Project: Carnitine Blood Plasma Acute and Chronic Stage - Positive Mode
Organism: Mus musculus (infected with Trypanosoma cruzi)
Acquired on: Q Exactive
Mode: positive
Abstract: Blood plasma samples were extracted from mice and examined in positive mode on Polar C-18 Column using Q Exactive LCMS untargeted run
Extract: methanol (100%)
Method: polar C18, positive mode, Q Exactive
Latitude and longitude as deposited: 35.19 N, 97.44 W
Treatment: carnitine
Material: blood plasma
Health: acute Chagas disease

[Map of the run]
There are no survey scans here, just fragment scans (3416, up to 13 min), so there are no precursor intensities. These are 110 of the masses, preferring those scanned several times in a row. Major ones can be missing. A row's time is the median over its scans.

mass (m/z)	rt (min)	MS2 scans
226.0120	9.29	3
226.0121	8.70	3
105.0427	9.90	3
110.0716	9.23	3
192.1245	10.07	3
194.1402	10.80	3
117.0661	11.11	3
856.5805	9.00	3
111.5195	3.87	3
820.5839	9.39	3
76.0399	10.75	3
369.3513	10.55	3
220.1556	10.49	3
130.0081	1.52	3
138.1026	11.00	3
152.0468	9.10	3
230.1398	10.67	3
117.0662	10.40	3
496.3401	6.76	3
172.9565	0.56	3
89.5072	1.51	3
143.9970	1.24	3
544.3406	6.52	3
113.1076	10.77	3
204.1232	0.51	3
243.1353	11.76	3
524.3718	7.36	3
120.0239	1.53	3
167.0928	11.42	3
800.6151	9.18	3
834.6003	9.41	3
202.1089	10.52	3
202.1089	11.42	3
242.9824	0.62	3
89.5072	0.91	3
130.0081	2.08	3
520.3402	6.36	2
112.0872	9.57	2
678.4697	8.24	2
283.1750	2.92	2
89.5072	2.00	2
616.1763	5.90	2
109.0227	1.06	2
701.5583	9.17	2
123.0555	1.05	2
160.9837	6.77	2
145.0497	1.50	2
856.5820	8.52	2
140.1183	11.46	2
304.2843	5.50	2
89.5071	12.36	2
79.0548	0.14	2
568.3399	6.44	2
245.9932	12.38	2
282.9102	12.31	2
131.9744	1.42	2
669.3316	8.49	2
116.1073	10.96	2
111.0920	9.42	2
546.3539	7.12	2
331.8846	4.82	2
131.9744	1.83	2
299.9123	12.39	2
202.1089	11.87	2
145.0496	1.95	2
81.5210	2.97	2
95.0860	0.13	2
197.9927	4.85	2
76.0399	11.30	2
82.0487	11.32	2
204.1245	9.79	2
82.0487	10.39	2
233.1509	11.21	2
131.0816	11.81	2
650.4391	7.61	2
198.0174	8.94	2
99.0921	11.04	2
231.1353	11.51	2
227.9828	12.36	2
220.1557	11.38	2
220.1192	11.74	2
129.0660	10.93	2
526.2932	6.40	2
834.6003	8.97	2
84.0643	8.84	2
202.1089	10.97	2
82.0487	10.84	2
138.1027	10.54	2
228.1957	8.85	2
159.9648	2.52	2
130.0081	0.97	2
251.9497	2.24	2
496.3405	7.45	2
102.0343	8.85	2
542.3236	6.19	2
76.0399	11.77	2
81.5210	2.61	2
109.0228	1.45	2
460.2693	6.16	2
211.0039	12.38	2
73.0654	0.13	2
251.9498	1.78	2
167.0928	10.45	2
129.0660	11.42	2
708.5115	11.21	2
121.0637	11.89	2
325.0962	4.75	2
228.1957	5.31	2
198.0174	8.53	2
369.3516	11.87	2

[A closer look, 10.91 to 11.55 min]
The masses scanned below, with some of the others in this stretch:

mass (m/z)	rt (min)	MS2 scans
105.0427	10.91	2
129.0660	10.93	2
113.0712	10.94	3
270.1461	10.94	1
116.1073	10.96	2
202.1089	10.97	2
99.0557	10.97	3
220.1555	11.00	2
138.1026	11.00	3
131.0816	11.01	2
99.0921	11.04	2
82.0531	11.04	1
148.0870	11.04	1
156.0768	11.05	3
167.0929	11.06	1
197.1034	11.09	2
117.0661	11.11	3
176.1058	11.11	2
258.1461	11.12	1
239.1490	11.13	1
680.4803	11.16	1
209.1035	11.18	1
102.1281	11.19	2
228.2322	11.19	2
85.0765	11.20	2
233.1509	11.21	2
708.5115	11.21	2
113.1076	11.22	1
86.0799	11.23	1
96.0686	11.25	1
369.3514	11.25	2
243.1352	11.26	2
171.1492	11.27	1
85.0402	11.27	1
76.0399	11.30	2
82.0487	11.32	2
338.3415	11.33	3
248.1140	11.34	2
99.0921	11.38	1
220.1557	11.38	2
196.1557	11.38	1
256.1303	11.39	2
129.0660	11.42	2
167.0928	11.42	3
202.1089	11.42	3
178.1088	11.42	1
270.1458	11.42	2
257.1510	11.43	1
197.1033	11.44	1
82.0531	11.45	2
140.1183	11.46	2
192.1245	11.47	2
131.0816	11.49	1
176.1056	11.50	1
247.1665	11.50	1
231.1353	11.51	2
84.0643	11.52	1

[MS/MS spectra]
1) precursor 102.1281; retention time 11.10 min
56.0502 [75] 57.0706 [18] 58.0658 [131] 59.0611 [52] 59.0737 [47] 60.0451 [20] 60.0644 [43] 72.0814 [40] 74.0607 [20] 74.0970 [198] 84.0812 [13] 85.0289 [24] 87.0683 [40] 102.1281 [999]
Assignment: [M+H]+ of C6H15N; best candidate, uncertain: Triethylamine, CCN(CC)CC. (p = 0.59). Likely class: Organonitrogen compounds.
Peaks: m/z 102.1281 C6H16N+ (precursor); m/z 74.0970 C4H12N+; m/z 72.0814 C4H10N+; m/z 58.0658 C3H8N+; m/z 57.0706 C4H9+
Candidates for C6H15N [M+H]+, with the chance of each: Triethylamine, CCN(CC)CC, p=0.59; N,N-dimethylbutylamine, CCCCN(C)C, p=0.04; hexylamine, CCCCCCN, p=0.03; other, p=0.34

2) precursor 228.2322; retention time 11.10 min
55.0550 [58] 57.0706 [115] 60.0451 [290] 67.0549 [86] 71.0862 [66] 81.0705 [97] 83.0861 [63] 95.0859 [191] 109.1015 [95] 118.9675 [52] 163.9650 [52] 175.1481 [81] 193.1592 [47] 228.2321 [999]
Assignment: Likely formula C14H29NO ([M+H]+, ion C14H30NO+). (p = 0.86).
Peaks: m/z 228.2321 C14H30NO+ (precursor); m/z 109.1015 C8H13+; m/z 95.0859 C7H11+; m/z 83.0861 C6H11+; m/z 81.0705 C6H9+; m/z 71.0862 C5H11+; m/z 67.0549 C5H7+; m/z 60.0451 C2H6NO+; m/z 57.0706 C4H9+; m/z 55.0550 C4H7+
Candidates for C14H29NO [M+H]+, with the chance of each: Tetradecanamide, CCCCCCCCCCCCCC(N)=O, p=0.15; N-dodecylacetamide, CCCCCCCCCCCCNC(C)=O, p=0.07; other, p=0.78

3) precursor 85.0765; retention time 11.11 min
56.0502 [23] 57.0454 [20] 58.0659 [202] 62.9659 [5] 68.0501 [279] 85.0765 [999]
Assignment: Likely formula C4H8N2 ([M+H]+, ion C4H9N2+). (p = 0.71).
Peaks: m/z 85.0765 C4H9N2+ (precursor); m/z 68.0501 C4H6N+; m/z 58.0659 C3H8N+; m/z 57.0454 C2H5N2+; m/z 56.0502 C3H6N+
Candidates for C4H8N2 [M+H]+, with the chance of each: 4-aminobutanenitrile, N#CCCCN, p=0.11; 2-methylpropane-1,3-diimine, CC(C=N)C=N, p=0.04; other, p=0.85

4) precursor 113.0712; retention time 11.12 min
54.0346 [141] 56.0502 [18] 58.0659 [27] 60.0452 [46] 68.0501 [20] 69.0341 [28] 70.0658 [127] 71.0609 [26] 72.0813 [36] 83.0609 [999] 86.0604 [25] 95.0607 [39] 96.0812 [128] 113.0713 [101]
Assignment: Likely formula C5H8N2O ([M+H]+, ion C5H9N2O+). (p = 0.76).
Peaks: m/z 113.0713 C5H9N2O+ (precursor); m/z 83.0609 C4H7N2+; m/z 70.0658 C4H8N+; m/z 60.0452 C2H6NO+; m/z 54.0346 C3H4N+

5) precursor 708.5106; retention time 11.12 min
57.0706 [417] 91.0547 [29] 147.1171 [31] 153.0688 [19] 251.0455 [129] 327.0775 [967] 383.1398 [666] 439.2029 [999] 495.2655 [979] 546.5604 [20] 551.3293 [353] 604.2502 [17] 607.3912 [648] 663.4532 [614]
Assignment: Precursor loses C2H7N to 663.4532. Low-mass fragments fit 57.0706 C4H9+. Tentative formulas, best first: C46H66N3O3+ 0.23.

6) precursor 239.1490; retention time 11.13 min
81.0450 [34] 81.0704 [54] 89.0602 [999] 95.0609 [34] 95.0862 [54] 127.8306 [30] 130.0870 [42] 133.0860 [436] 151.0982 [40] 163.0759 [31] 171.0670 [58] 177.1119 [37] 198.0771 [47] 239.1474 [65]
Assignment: [M+H]+ of C10H22O6, probably pentaethylene glycol, OCCOCCOCCOCCOCCO. (p = 0.88). Likely class: Organooxygen compounds.
Peaks: m/z 239.1474 C10H23O6+ (precursor); m/z 133.0860 C6H13O3+ (piece *CCOCCOCCO); m/z 95.0862 C7H11+; m/z 89.0602 C4H9O2+ (piece *CCOCCO); m/z 81.0704 C6H9+
Candidates for C10H22O6 [M+H]+, with the chance of each: pentaethylene glycol, OCCOCCOCCOCCOCCO, p=0.88; other, p=0.12

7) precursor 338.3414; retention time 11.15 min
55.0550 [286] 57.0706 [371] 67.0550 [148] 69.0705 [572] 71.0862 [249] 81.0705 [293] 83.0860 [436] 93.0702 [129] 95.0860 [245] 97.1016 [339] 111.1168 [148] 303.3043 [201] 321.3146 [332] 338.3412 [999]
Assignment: Likely formula C22H43NO ([M+H]+, ion C22H44NO+). (p = 0.92). Likely class: Fatty Acyls.
Peaks: m/z 338.3412 C22H44NO+ (precursor); m/z 303.3043 C22H39+; m/z 111.1168 C8H15+; m/z 97.1016 C7H13+; m/z 95.0860 C7H11+; m/z 93.0702 C7H9+; m/z 83.0860 C6H11+; m/z 81.0705 C6H9+; m/z 71.0862 C5H11+; m/z 69.0705 C5H9+; m/z 67.0550 C5H7+; m/z 57.0706 C4H9+; m/z 55.0550 C4H7+

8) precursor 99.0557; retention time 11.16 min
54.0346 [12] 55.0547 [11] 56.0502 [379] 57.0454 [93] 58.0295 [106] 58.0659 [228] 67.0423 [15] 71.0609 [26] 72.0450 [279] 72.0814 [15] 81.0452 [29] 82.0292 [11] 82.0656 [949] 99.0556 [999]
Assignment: Likely formula C4H6N2O ([M+H]+, ion C4H7N2O+).

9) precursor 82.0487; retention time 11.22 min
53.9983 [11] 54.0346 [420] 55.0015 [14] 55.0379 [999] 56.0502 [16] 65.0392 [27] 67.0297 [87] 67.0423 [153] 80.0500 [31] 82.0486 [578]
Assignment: Precursor loses HCN to 55.0379.

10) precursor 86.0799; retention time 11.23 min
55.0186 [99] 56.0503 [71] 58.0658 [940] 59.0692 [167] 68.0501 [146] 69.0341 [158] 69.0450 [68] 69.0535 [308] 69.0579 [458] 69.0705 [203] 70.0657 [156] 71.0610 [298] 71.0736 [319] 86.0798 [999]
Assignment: Precursor loses NH3 to 69.0535.

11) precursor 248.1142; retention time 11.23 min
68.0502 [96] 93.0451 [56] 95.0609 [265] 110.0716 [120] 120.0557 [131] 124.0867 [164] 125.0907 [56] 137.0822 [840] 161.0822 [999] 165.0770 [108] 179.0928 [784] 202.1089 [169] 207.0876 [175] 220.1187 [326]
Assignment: Best ion formula, uncertain: C11H14N5O2+. (p = 0.61).
Peaks: m/z 207.0876 C9H11N4O2+; m/z 202.1089 C10H12N5+; m/z 179.0928 C8H11N4O+; m/z 165.0770 C7H9N4O+; m/z 161.0822 C8H9N4+; m/z 137.0822 C6H9N4+; m/z 124.0867 C6H10N3+; m/z 120.0557 C6H6N3+; m/z 110.0716 C5H8N3+; m/z 95.0609 C5H7N2+; m/z 93.0451 C5H5N2+; m/z 68.0502 C4H6N+

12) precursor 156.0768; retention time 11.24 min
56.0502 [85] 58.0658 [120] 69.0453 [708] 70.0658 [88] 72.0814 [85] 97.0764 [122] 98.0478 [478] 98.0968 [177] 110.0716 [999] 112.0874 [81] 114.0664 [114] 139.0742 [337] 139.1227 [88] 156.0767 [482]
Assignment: [M+H]+ of C6H9N3O2, probably histidine, NC(Cc1c[nH]cn1)C(=O)O. (p = 0.75).
Peaks: m/z 156.0767 C6H10N3O2+ (precursor); m/z 139.0742 C6H9N3O+•; m/z 114.0664 C4H8N3O+; m/z 112.0874 C5H10N3+; m/z 110.0716 C5H8N3+ histidine immonium; m/z 97.0764 C5H9N2+; m/z 72.0814 C4H10N+; m/z 70.0658 C4H8N+; m/z 69.0453 C3H5N2+; m/z 58.0658 C3H8N+; m/z 56.0502 C3H6N+
Candidates for C6H9N3O2 [M+H]+, with the chance of each: histidine, NC(Cc1c[nH]cn1)C(=O)O, p=0.75; other, p=0.25

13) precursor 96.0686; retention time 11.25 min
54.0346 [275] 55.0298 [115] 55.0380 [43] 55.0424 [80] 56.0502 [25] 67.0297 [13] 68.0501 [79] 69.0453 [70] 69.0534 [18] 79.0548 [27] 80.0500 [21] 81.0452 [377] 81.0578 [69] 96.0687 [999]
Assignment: Low-mass fragments fit 81.0452 C4H5N2+, 80.0500 C5H6N+, 69.0453 C3H5N2+, 68.0501 C4H6N+, 56.0502 C3H6N+, 55.0298 C2H3N2+, 54.0346 C3H4N+.

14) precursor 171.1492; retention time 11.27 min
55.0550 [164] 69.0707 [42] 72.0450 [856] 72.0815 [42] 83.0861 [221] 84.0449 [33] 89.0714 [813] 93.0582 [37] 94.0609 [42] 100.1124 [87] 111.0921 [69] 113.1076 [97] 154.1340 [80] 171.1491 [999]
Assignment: Likely formula C9H18N2O ([M+H]+, ion C9H19N2O+). (p = 0.88).
Peaks: m/z 171.1491 C9H19N2O+ (precursor); m/z 113.1076 C6H13N2+; m/z 111.0921 C6H11N2+; m/z 100.1124 C6H14N+; m/z 89.0714 C3H9N2O+; m/z 83.0861 C6H11+; m/z 72.0815 C4H10N+; m/z 72.0450 C3H6NO+; m/z 69.0707 C5H9+; m/z 55.0550 C4H7+
Candidates for C9H18N2O [M+H]+, with the chance of each: 3-Cyclohexyl-1,1-dimethylurea, CN(C)C(=O)NC1CCCCC1, p=0.27; other, p=0.73

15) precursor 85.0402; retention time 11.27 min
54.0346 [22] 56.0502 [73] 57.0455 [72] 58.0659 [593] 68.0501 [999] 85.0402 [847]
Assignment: Low-mass fragments fit 57.0455 C2H5N2+.

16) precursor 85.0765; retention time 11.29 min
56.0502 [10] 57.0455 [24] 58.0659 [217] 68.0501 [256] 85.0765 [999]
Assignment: Likely formula C4H8N2 ([M+H]+, ion C4H9N2+). (p = 0.71).
Peaks: m/z 85.0765 C4H9N2+ (precursor); m/z 68.0501 C4H6N+; m/z 58.0659 C3H8N+; m/z 57.0455 C2H5N2+
Candidates for C4H8N2 [M+H]+, with the chance of each: 4-aminobutanenitrile, N#CCCCN, p=0.11; 2-methylpropane-1,3-diimine, CC(C=N)C=N, p=0.04; other, p=0.85

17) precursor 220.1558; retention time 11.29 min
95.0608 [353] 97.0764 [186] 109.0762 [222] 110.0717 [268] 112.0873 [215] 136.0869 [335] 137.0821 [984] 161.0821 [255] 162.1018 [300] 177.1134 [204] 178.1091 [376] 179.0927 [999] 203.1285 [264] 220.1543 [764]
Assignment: Precursor loses C3H6 to 178.1091, C3H9N to 161.0821. Low-mass fragments fit 136.0869 C7H10N3+, 112.0873 C5H10N3+, 110.0717 C5H8N3+, 109.0762 C6H9N2+, 97.0764 C5H9N2+, 95.0608 C5H7N2+. Often a marker: 110.0717 (histidine immonium); isomers are possible.

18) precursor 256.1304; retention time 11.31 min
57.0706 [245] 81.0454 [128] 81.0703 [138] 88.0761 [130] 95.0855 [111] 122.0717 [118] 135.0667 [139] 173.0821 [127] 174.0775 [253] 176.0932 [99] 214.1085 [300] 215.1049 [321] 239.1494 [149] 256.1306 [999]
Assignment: Best ion formula, uncertain: C12H14N7+. A better scan would help confirm this. (p = 0.79).
Peaks: m/z 256.1306 C12H14N7+ (precursor); m/z 215.1049 C10H11N6+; m/z 214.1085 C11H12N5+; m/z 176.0932 C8H10N5+; m/z 174.0775 C8H8N5+; m/z 173.0821 C9H9N4+; m/z 135.0667 C6H7N4+; m/z 122.0717 C6H8N3+; m/z 95.0855 C7H11+; m/z 81.0703 C6H9+; m/z 81.0454 C4H5N2+; m/z 57.0706 C4H9+

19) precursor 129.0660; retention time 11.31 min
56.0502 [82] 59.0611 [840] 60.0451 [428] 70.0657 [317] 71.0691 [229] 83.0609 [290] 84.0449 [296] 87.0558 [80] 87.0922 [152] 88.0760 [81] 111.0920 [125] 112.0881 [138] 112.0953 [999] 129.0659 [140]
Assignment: Ion formula C5H9N2O2+; adduct and structure open. (p = 0.99).
Peaks: m/z 129.0659 C5H9N2O2+ (precursor); m/z 87.0558 C3H7N2O+; m/z 84.0449 C4H6NO+; m/z 83.0609 C4H7N2+; m/z 70.0657 C4H8N+; m/z 60.0451 C2H6NO+; m/z 59.0611 C2H7N2+; m/z 56.0502 C3H6N+

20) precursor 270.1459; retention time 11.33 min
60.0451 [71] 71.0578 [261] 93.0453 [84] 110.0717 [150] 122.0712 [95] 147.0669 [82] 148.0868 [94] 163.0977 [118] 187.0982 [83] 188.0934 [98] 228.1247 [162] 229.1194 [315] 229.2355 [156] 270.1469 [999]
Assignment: Best ion formula, uncertain: C13H16N7+. A better scan would help confirm this. (p = 0.67).
Peaks: m/z 270.1469 C13H16N7+ (precursor); m/z 229.1194 C11H13N6+; m/z 228.1247 C12H14N5+; m/z 188.0934 C9H10N5+; m/z 187.0982 C10H11N4+; m/z 163.0977 C8H11N4+; m/z 148.0868 C8H10N3+; m/z 147.0669 C7H7N4+; m/z 122.0712 C6H8N3+; m/z 110.0717 C5H8N3+; m/z 93.0453 C5H5N2+

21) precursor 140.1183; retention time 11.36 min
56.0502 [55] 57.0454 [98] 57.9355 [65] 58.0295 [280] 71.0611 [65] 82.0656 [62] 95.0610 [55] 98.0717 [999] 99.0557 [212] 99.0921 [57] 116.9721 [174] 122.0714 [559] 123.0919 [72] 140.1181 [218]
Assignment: Ion formula C7H14N3+; adduct and structure open.

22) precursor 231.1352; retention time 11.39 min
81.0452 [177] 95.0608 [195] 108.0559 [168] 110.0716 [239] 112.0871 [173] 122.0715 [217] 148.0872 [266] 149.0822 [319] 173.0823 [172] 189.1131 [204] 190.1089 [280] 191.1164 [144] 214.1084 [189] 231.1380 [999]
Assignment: Precursor loses NH3 to 214.1084. Tentative formulas, best first: C11H15N6+ 0.68. Assuming C11H15N6+: fragment formulas: 214.1084 C11H12N5+, 190.1089 C9H12N5+, 189.1131 C10H13N4+, 173.0823 C9H9N4+, 149.0822 C7H9N4+, 148.0872 C8H10N3+, 122.0715 C6H8N3+, 112.0871 C5H10N3+, 110.0716 C5H8N3+, 108.0559 C5H6N3+, 95.0608 C5H7N2+, 81.0452 C4H5N2+.

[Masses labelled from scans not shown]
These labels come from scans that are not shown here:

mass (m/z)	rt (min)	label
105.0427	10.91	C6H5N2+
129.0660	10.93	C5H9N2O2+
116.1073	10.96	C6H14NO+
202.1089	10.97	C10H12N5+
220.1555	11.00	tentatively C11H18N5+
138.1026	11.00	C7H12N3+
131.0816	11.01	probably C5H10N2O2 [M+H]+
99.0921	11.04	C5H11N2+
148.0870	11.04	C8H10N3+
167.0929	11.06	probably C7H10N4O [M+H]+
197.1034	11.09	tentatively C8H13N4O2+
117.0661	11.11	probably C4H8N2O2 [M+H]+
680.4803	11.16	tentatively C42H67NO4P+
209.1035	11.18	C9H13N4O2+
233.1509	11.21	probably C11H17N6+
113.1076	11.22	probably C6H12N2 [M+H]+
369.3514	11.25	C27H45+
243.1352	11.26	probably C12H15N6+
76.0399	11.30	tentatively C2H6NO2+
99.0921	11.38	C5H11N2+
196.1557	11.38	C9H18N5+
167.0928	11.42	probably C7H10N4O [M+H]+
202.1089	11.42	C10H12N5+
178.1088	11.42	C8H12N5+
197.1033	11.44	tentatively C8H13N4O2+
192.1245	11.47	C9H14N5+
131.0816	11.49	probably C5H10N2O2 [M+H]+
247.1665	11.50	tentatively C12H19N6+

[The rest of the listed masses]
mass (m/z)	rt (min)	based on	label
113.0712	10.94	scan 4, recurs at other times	probably C5H8N2O [M+H]+ (perhaps background, or a peak's tail)
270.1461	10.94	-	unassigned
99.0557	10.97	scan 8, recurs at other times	probably C4H6N2O [M+H]+ (perhaps background, or a peak's tail)
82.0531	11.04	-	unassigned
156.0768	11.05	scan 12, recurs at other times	likely histidine, C6H9N3O2 [M+H]+ (perhaps background, or a peak's tail)
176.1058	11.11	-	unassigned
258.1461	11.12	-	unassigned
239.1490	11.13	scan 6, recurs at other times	likely pentaethylene glycol, C10H22O6 [M+H]+, usually a lab contaminant (perhaps background, or a peak's tail)
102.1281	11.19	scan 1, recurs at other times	tentatively Triethylamine, C6H15N [M+H]+, usually a lab contaminant (perhaps background, or a peak's tail)
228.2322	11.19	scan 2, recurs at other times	probably C14H29NO [M+H]+ (perhaps background, or a peak's tail)
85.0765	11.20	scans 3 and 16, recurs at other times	probably C4H8N2 [M+H]+ (perhaps background, or a peak's tail)
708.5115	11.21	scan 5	unassigned
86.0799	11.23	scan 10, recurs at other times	unassigned (perhaps background, or a peak's tail)
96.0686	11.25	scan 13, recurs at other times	unassigned (perhaps background, or a peak's tail)
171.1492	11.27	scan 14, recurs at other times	probably C9H18N2O [M+H]+ (perhaps background, or a peak's tail)
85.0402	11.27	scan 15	unassigned
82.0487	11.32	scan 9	unassigned
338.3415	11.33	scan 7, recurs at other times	probably C22H43NO [M+H]+ (perhaps background, or a peak's tail)
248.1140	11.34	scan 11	tentatively C11H14N5O2+
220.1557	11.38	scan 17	unassigned
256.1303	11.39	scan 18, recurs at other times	tentatively C12H14N7+ (perhaps background, or a peak's tail)
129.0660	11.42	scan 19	C5H9N2O2+
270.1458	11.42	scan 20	tentatively C13H16N7+
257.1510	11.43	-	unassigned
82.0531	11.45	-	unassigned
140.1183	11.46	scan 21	probably C7H14N3+
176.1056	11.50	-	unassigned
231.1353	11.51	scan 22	unassigned
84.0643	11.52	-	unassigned